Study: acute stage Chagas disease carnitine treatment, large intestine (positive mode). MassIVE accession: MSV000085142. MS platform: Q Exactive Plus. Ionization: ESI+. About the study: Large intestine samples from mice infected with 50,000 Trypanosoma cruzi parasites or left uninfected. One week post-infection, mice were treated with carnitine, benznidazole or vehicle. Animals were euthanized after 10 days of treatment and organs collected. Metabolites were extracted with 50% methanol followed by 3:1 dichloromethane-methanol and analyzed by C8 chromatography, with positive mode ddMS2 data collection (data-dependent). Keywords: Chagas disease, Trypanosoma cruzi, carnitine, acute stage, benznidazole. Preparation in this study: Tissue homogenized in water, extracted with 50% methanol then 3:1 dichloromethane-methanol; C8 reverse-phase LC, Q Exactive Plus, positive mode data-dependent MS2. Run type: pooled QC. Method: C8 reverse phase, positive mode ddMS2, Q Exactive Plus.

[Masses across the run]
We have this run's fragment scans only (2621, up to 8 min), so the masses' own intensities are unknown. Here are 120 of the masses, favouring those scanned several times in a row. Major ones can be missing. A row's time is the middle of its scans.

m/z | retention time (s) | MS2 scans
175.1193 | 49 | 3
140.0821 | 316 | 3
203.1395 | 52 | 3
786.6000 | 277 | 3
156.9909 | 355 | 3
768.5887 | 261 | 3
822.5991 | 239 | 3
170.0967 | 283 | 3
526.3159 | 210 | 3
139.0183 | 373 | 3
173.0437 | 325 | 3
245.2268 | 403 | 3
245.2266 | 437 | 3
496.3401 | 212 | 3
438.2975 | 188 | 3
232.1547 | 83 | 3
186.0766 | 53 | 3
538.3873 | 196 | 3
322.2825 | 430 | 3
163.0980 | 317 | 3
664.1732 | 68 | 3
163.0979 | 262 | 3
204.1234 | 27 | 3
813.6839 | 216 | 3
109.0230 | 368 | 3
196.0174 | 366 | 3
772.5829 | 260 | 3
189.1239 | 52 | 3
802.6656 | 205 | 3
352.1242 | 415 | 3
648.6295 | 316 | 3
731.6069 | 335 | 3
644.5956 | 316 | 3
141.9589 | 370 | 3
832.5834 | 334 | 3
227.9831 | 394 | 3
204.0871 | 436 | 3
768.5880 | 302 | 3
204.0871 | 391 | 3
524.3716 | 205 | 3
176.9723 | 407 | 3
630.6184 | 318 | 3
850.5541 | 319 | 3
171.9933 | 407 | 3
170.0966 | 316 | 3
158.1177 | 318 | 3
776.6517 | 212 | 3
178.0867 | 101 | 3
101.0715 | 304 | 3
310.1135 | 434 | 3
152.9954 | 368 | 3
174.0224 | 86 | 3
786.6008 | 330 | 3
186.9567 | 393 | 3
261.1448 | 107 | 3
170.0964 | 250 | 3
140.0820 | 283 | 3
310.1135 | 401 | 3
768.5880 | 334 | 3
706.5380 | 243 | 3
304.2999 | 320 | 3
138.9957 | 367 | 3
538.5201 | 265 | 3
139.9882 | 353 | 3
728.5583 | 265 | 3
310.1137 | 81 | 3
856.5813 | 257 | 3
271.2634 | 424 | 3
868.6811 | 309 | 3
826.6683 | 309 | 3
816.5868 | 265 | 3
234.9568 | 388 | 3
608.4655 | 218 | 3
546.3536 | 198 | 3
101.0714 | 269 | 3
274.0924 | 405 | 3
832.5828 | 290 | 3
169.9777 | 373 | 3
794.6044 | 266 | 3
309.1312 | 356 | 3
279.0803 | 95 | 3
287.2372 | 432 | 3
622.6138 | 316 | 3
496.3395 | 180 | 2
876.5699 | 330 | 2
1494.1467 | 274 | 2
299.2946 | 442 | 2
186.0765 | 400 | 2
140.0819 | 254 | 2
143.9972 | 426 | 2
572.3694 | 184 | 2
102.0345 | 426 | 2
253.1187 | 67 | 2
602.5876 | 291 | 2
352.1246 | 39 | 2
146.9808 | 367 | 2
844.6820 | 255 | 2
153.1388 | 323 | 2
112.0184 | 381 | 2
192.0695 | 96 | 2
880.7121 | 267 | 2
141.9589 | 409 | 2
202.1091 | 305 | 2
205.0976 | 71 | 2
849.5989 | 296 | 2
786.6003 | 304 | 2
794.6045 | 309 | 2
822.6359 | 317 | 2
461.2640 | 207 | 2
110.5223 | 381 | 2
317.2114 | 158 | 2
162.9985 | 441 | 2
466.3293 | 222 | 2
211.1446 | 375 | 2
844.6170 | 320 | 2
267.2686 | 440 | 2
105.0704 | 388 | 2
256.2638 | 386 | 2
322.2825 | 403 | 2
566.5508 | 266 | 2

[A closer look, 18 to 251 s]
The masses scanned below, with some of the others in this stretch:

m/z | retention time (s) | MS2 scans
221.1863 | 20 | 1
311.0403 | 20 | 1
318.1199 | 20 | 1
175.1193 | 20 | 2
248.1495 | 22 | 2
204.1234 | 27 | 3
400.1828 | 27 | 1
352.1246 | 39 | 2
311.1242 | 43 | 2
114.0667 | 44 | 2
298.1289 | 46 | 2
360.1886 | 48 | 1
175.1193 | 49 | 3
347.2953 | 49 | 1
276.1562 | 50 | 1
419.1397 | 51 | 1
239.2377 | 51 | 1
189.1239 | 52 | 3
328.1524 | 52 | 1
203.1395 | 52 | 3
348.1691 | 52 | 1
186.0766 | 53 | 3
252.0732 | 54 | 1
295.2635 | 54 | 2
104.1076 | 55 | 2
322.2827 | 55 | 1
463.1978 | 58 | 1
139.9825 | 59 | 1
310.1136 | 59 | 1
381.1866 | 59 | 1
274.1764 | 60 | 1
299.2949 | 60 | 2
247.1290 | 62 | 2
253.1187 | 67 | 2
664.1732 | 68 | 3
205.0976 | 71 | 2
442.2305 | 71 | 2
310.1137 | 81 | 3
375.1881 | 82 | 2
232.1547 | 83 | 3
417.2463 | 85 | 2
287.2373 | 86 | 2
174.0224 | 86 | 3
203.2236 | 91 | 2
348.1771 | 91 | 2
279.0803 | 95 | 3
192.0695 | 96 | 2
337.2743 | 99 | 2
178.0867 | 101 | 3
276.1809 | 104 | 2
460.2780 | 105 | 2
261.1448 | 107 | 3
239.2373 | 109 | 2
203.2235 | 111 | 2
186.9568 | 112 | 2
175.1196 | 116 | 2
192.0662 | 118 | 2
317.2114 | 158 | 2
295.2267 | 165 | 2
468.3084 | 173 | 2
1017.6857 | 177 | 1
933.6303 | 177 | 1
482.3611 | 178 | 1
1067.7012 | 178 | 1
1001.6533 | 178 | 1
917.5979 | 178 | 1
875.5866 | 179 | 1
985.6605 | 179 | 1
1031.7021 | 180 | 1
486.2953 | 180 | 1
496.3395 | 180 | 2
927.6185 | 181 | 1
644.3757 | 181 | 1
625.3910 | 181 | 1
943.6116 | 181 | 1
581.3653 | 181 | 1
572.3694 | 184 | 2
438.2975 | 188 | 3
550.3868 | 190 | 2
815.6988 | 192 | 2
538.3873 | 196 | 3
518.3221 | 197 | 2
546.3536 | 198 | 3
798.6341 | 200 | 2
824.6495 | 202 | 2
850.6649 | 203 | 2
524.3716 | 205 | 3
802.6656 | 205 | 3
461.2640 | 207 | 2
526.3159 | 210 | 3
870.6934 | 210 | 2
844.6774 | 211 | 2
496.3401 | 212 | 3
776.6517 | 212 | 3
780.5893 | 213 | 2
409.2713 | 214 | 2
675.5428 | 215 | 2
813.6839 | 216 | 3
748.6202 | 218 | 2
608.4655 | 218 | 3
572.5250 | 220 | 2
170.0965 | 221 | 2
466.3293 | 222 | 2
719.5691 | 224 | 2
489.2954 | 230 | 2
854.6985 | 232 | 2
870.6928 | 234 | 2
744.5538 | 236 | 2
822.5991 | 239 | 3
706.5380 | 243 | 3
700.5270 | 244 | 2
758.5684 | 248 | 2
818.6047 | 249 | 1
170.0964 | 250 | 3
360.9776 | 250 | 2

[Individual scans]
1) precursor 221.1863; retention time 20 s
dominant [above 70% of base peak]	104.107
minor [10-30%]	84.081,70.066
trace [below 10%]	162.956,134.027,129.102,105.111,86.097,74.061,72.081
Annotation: Tentative formulas, best first: C10H25N2O3+, score 0.61. If C10H25N2O3+: fragments: 104.107 C5H14NO+, 86.097 C5H12N+, 84.081 C5H10N+, 74.061 C3H8NO+, 72.081 C4H10N+, 70.066 C4H8N+. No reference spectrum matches.

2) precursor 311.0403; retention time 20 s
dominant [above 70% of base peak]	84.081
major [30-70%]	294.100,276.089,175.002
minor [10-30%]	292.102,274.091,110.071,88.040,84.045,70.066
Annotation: Fragments with one fitting formula: 110.071 C5H8N3+, 88.040 C3H6NO2+, 84.081 C5H10N+, 84.045 C4H6NO+, 70.066 C4H8N+. Formula: undetermined. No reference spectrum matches.

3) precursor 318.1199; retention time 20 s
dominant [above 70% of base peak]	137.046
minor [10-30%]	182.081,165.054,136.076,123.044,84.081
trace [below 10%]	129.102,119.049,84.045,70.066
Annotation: Fragments with one fitting formula: 84.081 C5H10N+, 70.066 C4H8N+. Tentative formulas, best first: C14H24NO3S2+, score 0.29. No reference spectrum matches.

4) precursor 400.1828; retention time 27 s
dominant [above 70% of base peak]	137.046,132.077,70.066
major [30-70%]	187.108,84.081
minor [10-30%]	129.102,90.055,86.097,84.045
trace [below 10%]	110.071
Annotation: Fragments with one fitting formula: 110.071 C5H8N3+, 90.055 C3H8NO2+, 86.097 C5H12N+, 84.081 C5H10N+, 84.045 C4H6NO+, 70.066 C4H8N+. Tentative formulas, best first: C16H26N5O7+, score 0.16. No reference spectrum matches.

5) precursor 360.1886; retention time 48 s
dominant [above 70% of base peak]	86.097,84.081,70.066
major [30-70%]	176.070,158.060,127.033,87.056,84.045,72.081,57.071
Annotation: Best ion formula, uncertain: C14H26N5O6+. Estimated probability 0.67.
Chance of each structure for C14H25N5O6 [M+H]+:
Asn-Asn-Ile, CCC(C)C(NC(=O)C(CC(N)=O)NC(=O)C(N)CC(N)=O)C(=O)O (15%)
other (85%)
Peak assignments:
176.070: C10H10NO2+
158.060: C10H8NO+
87.056: C3H7N2O+
86.097: C5H12N+
84.081: C5H10N+
84.045: C4H6NO+
72.081: C4H10N+
70.066: C4H8N+
57.071: C4H9+

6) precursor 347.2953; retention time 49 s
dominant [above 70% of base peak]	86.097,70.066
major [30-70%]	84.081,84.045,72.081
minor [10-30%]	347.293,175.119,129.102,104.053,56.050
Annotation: Fragments with one fitting formula: 86.097 C5H12N+, 84.081 C5H10N+, 84.045 C4H6NO+, 72.081 C4H10N+, 70.066 C4H8N+, 56.050 C3H6N+. Formula: undetermined. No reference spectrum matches.

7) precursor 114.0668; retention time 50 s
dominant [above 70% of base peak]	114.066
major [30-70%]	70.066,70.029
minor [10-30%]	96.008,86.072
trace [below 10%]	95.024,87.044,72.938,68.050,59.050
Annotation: Best ion formula, uncertain: C4H8N3O+.

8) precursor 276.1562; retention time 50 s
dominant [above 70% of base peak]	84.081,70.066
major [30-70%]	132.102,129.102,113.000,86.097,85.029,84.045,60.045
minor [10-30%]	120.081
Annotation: Ion C11H22N3O5+, likely [M+H]+ of C11H21N3O5; structure open. This scan alone may not settle the call. Estimated probability 0.90.
Chance of each structure for C11H21N3O5 [M+H]+:
Ser-Gly-Ile, CCC(C)C(NC(=O)CNC(=O)C(N)CO)C(=O)O (13%)
other (87%)
Peak assignments:
132.102: C6H14NO2+
129.102: C6H13N2O+
120.081: C8H10N+
86.097: C5H12N+
85.029: C4H5O2+
84.081: C5H10N+
84.045: C4H6NO+
70.066: C4H8N+
60.045: C2H6NO+

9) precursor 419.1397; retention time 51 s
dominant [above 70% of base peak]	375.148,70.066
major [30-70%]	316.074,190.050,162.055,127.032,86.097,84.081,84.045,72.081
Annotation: Fragments with one fitting formula: 86.097 C5H12N+, 84.081 C5H10N+, 84.045 C4H6NO+, 72.081 C4H10N+, 70.066 C4H8N+. Formula: undetermined. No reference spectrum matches.

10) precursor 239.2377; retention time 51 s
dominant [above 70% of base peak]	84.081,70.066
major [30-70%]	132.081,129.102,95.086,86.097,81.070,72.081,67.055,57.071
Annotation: Fragments with one fitting formula: 95.086 C7H11+, 81.070 C6H9+, 67.055 C5H7+, 57.071 C4H9+. Formula: undetermined. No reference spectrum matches.

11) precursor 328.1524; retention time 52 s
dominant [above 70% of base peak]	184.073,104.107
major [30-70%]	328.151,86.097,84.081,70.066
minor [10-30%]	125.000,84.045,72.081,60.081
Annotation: Tentatively the lipid LPC 4:0 (C12H26NO7P, [M+H]+). This scan alone may not settle the call. Estimated probability 0.56.
Peak assignments:
328.151: precursor
184.073: C5H15NO4P+
125.000: C2H6O4P+
104.107: C5H14NO+
86.097: C5H12N+
84.081: C5H10N+
84.045: C4H6NO+
72.081: C4H10N+
70.066: C4H8N+
60.081: C3H10N+

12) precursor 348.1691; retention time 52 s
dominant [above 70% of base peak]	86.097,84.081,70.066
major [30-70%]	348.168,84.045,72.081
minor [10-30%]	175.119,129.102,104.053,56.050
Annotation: Fragments with one fitting formula: 86.097 C5H12N+, 84.081 C5H10N+, 84.045 C4H6NO+, 72.081 C4H10N+, 70.066 C4H8N+, 56.050 C3H6N+. Formula: undetermined. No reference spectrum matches.

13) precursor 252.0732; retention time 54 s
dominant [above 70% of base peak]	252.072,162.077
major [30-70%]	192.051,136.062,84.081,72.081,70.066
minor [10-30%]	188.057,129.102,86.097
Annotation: Tentatively 2-(9H-purin-6-ylamino)butanedioic acid, O=C(O)CC(Nc1ncnc2[nH]cnc12)C(=O)O (C9H9N5O4, [M+H]+). Estimated probability 0.57.
Chance of each structure for C9H9N5O4 [M+H]+:
2-(9H-purin-6-ylamino)butanedioic acid, O=C(O)CC(Nc1ncnc2[nH]cnc12)C(=O)O (57%)
O=C(O)CC(N=c1ncnc2[nH][nH]cc1-2)C(=O)O (in silico) (3%)
other (40%)
Peak assignments:
252.072: precursor
192.051: C7H6N5O2+ loss of C2H4O2
188.057: C8H6N5O+ loss of CH2O2 + H2O
162.077: C7H8N5+ loss of C2H2O4

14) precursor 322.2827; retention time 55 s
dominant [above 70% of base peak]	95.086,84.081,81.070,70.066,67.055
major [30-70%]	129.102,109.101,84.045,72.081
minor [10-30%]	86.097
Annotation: Fragments with one fitting formula: 109.101 C8H13+, 95.086 C7H11+, 86.097 C5H12N+, 84.081 C5H10N+, 84.045 C4H6NO+, 81.070 C6H9+, 72.081 C4H10N+, 70.066 C4H8N+, 67.055 C5H7+. Formula: undetermined. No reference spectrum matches.

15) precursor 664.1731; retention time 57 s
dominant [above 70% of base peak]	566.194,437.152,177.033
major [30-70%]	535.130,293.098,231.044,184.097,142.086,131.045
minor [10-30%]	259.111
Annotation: Mass differences fit C5H7NO3 to 535.130. Formula: undetermined. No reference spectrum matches.

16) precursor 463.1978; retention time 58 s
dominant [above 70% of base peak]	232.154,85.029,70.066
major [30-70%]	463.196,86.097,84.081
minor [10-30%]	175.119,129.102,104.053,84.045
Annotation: Fragments with one fitting formula: 86.097 C5H12N+, 85.029 C4H5O2+, 84.081 C5H10N+, 84.045 C4H6NO+, 70.066 C4H8N+. Formula: undetermined. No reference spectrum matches.

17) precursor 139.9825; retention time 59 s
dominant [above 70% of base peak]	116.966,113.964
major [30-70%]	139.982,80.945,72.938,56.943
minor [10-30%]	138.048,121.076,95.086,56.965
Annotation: Reads as inorganic or metal-containing ion. Estimated probability 0.80.

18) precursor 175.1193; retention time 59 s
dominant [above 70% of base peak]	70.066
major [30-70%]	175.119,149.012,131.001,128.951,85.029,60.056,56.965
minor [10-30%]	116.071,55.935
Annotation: The ion is C6H15N4O2+. Possibly formed in the source.

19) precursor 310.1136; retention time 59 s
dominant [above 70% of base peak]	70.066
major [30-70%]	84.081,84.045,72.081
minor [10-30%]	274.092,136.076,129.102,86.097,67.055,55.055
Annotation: Tentatively N-acetylneuraminate, CC(=O)NC1C(O)CC(O)(C(=O)O)OC1C(O)C(O)CO (C11H19NO9, [M+H]+). Estimated probability 0.66.
Chance of each structure for C11H19NO9 [M+H]+:
N-acetylneuraminate, CC(=O)NC1C(O)CC(O)(C(=O)O)OC1C(O)C(O)CO (66%)
Aceneuramic acid, CC(=O)NC(C(O)CC(=O)C(=O)O)C(O)C(O)C(O)CO (9%)
other (25%)
Peak assignments:
274.092: C11H16NO7+ loss of 2 H2O
136.076: C8H10NO+
86.097: C5H12N+
84.081: C5H10N+
84.045: C4H6NO+
72.081: C4H10N+
70.066: C4H8N+
67.055: C5H7+
55.055: C4H7+

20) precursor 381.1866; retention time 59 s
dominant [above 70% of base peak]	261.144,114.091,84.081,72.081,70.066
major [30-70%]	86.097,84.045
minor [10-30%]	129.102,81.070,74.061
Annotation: Tentative formulas, best first: C15H29N2O9+, score 0.58. If C15H29N2O9+: fragments: 261.144 C11H21N2O5+, 129.102 C6H13N2O+, 114.091 C6H12NO+, 86.097 C5H12N+, 84.081 C5H10N+, 84.045 C4H6NO+, 81.070 C6H9+, 74.061 C3H8NO+, 72.081 C4H10N+, 70.066 C4H8N+. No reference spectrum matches.

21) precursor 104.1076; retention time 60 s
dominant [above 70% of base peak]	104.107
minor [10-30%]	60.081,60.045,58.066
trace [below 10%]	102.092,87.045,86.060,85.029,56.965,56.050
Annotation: Best ion formula, uncertain: C5H14NO+. Estimated probability 0.83.
Peak assignments:
104.107: precursor
60.081: C3H10N+ loss of C2H4O
60.045: C2H6NO+ loss of C3H8
58.066: C3H8N+ loss of C2H6O
56.050: C3H6N+

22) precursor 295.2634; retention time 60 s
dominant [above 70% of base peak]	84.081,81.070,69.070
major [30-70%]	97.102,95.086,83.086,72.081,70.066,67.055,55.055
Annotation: Fragments with one fitting formula: 97.102 C7H13+, 95.086 C7H11+, 84.081 C5H10N+, 83.086 C6H11+, 81.070 C6H9+, 72.081 C4H10N+, 70.066 C4H8N+, 69.070 C5H9+, 67.055 C5H7+, 55.055 C4H7+. Formula: undetermined. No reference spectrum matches.

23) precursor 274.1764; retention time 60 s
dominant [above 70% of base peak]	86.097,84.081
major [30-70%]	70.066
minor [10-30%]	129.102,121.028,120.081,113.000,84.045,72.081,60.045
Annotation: Best ion formula, uncertain: C12H24N3O4+. Estimated probability 0.54.
Peak assignments:
129.102: C6H13N2O+
121.028: C7H5O2+
120.081: C8H10N+
86.097: C5H12N+
84.081: C5H10N+
84.045: C4H6NO+
72.081: C4H10N+
70.066: C4H8N+
60.045: C2H6NO+

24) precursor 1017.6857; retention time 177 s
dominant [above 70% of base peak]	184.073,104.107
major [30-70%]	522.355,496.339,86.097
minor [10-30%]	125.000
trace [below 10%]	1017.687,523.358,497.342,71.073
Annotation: Fragments with one fitting formula: 104.107 C5H14NO+, 86.097 C5H12N+. Formula: undetermined. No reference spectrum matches.

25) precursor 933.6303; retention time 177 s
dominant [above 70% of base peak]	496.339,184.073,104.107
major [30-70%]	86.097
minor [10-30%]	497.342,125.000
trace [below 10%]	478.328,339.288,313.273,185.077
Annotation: Fragments with one fitting formula: 104.107 C5H14NO+, 86.097 C5H12N+. Formula: undetermined. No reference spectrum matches.

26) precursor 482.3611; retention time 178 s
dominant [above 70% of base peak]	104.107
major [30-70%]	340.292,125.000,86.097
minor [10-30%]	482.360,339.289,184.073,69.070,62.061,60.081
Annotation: Tentatively the lipid LPC O-16:0 (C24H52NO6P, [M+H]+). Estimated probability 0.56.
Peak assignments:
482.360: precursor
339.289: C21H39O3+
184.073: C5H15NO4P+
125.000: C2H6O4P+
104.107: C5H14NO+
86.097: C5H12N+
69.070: C5H9+
62.061: C2H8NO+
60.081: C3H10N+

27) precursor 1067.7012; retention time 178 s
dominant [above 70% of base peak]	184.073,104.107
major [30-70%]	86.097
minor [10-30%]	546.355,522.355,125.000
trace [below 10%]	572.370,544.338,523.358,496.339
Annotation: Tentatively the lipid LPC 19:2 (C27H52NO7P, [2M+H]+). Another ion of the same compound would help confirm this. Estimated probability 0.72.
Peak assignments:
184.073: C5H15NO4P+
125.000: C2H6O4P+
104.107: C5H14NO+
86.097: C5H12N+

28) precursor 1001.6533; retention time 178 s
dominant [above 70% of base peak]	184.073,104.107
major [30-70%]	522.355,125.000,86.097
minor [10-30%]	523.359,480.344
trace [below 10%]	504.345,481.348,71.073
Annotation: Fragments with one fitting formula: 104.107 C5H14NO+, 86.097 C5H12N+. Formula: undetermined. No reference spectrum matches.

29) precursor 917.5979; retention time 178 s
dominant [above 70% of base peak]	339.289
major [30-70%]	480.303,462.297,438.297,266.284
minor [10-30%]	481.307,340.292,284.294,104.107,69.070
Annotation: Best ion formula, uncertain: C44H91N2O13P2+. Another ion of the same compound would help confirm this. Estimated probability 0.67.
Peak assignments:
462.297: C23H45NO6P+
438.297: C21H45NO6P+
339.289: C21H39O3+
284.294: C18H38NO+
266.284: C18H36N+
104.107: C5H14NO+
69.070: C5H9+

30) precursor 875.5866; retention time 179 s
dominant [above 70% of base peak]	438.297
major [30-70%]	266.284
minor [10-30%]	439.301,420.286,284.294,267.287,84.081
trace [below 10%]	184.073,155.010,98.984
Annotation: Best ion formula, uncertain: C42H89N2O12P2+. Estimated probability 0.58.
Peak assignments:
438.297: C21H45NO6P+
420.286: C21H43NO5P+
284.294: C18H38NO+
266.284: C18H36N+
184.073: C5H15NO4P+
98.984: H4O4P+
84.081: C5H10N+

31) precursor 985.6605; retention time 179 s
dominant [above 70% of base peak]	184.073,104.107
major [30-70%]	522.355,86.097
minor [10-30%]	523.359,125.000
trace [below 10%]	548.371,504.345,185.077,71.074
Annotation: Fragments with one fitting formula: 104.107 C5H14NO+, 86.097 C5H12N+. Formula: undetermined. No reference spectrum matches.

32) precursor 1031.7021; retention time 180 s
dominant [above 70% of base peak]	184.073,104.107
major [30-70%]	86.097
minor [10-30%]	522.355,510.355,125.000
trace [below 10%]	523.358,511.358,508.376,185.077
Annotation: Fragments with one fitting formula: 104.107 C5H14NO+, 86.097 C5H12N+. Formula: undetermined. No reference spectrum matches.

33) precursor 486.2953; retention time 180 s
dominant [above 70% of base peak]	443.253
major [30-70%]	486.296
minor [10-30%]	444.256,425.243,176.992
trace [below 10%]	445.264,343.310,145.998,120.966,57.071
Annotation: Probably LPE O-18:2, C23H46NO6P, as [M+Na]+. Estimated probability 0.87.
Peak assignments:
486.296: precursor
443.253: C21H41NaO6P+ loss of C2H5N
425.243: C21H39NaO5P+ loss of C2H7NO
176.992: C3H7NaO5P+
145.998: C2H6NNaO3P+
57.071: C4H9+

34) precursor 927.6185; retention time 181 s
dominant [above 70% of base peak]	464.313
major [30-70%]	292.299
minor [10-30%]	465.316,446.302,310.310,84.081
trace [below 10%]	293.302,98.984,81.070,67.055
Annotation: Comes out with scan 33, and together they fit one molecule, C23H46NO6P, as [M+Na]+ there and [2M+H]+ here. The ion is then C46H93N2O12P2+.
Peak assignments:
464.313: C23H47NO6P+
446.302: C23H45NO5P+
310.310: C20H40NO+
292.299: C20H38N+
98.984: H4O4P+
84.081: C5H10N+
81.070: C6H9+
67.055: C5H7+

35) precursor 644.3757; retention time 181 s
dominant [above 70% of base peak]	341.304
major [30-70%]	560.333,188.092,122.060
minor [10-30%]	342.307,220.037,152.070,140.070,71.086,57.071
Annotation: Ion C29H59NO12P+, likely [M+H]+ of C29H58NO12P; structure open. Estimated probability 0.84.
Chance of each structure for C29H58NO12P [M+H]+:
CCCCCCCCCCCCCCCCCC(=O)OCC(O)COP(=O)(O)OCCNCC1(O)OCC(O)C(O)C1O (30%)
CCCCCCCCCCCCCCCCCC(=O)OC(CO)COP(=O)(O)OCCNCC1(O)OCC(O)C(O)C1O (19%)
other (51%)
Peak assignments:
341.304: C21H41O3+
220.037: C7H11NO5P+
188.092: C8H14NO4+
152.070: C8H10NO2+
140.070: C7H10NO2+
122.060: C7H8NO+
71.086: C5H11+
57.071: C4H9+

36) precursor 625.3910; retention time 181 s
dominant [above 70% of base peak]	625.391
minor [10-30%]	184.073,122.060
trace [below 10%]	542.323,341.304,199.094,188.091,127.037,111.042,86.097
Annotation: Best ion formula, uncertain: C30H59NO10P+. What was isolated is the M+1 isotope of that ion. Estimated probability 0.50.

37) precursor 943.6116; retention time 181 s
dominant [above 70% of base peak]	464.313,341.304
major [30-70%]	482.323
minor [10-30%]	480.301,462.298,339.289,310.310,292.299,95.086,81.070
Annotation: Fragments with one fitting formula: 95.086 C7H11+, 81.070 C6H9+. Formula: undetermined. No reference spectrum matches.

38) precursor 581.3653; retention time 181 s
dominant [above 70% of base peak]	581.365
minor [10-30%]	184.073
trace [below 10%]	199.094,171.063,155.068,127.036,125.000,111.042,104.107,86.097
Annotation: Fragments with one fitting formula: 104.107 C5H14NO+, 86.097 C5H12N+. Formula: undetermined. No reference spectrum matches.

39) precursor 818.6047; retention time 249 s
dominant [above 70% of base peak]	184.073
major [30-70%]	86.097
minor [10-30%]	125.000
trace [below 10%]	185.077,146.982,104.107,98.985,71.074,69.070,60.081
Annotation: Ion C48H85NO7P+, likely [M+H]+ of C48H84NO7P; structure open. Estimated probability 0.91. Class: Glycerophospholipids.
Peak assignments:
184.073: C5H15NO4P+
125.000: C2H6O4P+
86.097: C5H12N+
60.081: C3H10N+

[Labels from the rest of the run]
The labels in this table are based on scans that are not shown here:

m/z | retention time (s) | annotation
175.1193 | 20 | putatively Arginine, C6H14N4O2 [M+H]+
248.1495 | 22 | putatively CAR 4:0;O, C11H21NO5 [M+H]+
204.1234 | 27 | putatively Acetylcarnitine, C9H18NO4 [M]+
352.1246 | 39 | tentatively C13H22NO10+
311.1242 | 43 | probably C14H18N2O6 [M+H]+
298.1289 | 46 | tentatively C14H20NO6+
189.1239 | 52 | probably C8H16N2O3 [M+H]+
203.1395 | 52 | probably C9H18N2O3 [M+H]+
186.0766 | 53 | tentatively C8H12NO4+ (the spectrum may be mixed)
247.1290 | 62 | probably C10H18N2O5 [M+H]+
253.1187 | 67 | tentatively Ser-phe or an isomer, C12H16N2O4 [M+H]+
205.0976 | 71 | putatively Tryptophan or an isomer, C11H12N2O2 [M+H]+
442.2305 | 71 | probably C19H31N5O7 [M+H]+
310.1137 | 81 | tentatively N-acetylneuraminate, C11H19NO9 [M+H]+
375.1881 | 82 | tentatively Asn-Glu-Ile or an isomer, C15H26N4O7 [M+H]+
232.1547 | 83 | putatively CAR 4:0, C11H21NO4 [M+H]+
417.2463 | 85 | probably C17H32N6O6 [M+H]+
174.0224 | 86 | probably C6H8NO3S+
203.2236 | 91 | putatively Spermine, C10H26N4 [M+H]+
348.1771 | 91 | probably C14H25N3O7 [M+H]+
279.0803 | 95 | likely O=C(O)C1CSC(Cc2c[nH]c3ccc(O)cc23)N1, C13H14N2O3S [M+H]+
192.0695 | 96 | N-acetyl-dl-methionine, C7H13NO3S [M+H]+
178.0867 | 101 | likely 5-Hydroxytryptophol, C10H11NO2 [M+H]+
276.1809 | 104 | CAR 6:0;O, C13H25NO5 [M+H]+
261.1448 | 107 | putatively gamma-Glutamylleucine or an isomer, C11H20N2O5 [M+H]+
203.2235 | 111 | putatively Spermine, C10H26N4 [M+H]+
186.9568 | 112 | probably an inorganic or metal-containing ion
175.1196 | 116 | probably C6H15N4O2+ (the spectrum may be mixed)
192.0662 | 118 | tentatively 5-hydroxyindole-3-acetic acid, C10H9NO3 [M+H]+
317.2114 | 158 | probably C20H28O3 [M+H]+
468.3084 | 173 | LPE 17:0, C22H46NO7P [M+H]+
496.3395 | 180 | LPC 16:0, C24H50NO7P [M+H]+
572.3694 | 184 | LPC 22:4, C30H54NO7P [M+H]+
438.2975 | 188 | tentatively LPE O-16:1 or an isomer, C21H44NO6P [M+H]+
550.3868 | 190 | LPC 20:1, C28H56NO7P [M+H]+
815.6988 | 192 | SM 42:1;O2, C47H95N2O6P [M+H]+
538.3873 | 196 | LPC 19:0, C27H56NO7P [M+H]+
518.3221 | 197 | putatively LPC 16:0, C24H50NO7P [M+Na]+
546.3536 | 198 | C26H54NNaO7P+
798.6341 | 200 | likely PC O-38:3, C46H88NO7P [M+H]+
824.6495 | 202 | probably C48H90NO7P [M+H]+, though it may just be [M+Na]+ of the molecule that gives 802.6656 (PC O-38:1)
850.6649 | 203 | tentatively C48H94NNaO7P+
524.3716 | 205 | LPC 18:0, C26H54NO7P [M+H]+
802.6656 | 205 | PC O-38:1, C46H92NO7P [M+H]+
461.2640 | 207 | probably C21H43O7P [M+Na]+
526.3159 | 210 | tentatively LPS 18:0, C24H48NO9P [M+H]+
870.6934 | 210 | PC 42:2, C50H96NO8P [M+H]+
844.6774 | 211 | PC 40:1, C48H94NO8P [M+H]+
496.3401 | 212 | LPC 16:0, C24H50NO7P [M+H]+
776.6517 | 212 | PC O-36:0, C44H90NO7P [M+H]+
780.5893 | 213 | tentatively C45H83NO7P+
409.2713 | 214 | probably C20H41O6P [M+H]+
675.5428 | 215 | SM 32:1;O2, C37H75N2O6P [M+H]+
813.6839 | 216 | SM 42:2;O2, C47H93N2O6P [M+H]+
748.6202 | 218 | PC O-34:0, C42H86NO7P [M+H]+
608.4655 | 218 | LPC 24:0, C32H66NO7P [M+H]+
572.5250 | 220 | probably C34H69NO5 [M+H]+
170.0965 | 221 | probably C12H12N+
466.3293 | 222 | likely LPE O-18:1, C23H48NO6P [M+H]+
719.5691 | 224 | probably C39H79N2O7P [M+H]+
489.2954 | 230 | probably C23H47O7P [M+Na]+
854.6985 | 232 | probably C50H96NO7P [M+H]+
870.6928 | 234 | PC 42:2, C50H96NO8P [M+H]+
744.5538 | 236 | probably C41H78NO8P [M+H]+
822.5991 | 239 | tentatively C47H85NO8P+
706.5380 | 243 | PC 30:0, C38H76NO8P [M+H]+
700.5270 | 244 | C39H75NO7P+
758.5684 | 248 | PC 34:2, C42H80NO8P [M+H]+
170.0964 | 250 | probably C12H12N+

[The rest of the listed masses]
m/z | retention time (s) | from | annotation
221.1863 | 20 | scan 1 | no label
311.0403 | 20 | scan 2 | no label
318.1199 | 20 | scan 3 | no label
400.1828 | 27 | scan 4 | no label
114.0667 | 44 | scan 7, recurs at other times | tentatively C4H8N3O+ (perhaps background, or a peak's tail)
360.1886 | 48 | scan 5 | tentatively C14H26N5O6+
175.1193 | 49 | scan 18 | probably C6H15N4O2+
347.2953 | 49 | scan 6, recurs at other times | no label (perhaps background, or a peak's tail)
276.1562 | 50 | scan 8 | probably C11H21N3O5 [M+H]+
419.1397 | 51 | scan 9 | no label
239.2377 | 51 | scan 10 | no label
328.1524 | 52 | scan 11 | tentatively LPC 4:0, C12H26NO7P [M+H]+
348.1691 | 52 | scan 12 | no label
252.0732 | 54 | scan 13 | tentatively 2-(9H-purin-6-ylamino)butanedioic acid, C9H9N5O4 [M+H]+
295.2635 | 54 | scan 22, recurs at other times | no label (perhaps background, or a peak's tail)
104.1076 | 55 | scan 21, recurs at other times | tentatively C5H14NO+ (perhaps background, or a peak's tail)
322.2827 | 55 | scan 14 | no label
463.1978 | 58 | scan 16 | no label
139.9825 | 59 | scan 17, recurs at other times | probably an inorganic or metal-containing ion (perhaps background, or a peak's tail)
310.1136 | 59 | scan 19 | tentatively N-acetylneuraminate, C11H19NO9 [M+H]+
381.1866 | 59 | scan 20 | no label
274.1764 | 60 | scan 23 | tentatively C12H24N3O4+
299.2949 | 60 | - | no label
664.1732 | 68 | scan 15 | no label
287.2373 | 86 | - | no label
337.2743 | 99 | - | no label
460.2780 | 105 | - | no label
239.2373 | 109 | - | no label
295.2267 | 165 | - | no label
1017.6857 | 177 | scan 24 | no label
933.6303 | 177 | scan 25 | no label
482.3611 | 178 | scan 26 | tentatively LPC O-16:0, C24H52NO6P [M+H]+
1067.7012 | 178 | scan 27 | tentatively LPC 19:2, C27H52NO7P [2M+H]+
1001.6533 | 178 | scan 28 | no label
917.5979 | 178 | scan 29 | tentatively C44H91N2O13P2+
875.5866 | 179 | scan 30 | tentatively C42H89N2O12P2+
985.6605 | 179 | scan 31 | no label
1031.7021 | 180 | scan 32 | no label
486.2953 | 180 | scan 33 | likely LPE O-18:2, C23H46NO6P [M+Na]+
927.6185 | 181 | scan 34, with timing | probably [2M+H]+ of the molecule that gives 486.2953 (likely LPE O-18:2)
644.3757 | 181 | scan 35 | probably C29H58NO12P [M+H]+
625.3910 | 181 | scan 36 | perhaps an isotope peak of C30H59NO10P+
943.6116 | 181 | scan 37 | no label
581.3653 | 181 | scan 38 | no label
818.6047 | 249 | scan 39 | probably C48H84NO7P [M+H]+
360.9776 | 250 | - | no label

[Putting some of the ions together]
- At 180 s, 2 masses probably come from one molecule, likely LPE O-18:2 (C23H46NO6P): 486.2953 [M+Na]+ and 927.6185 [2M+H]+.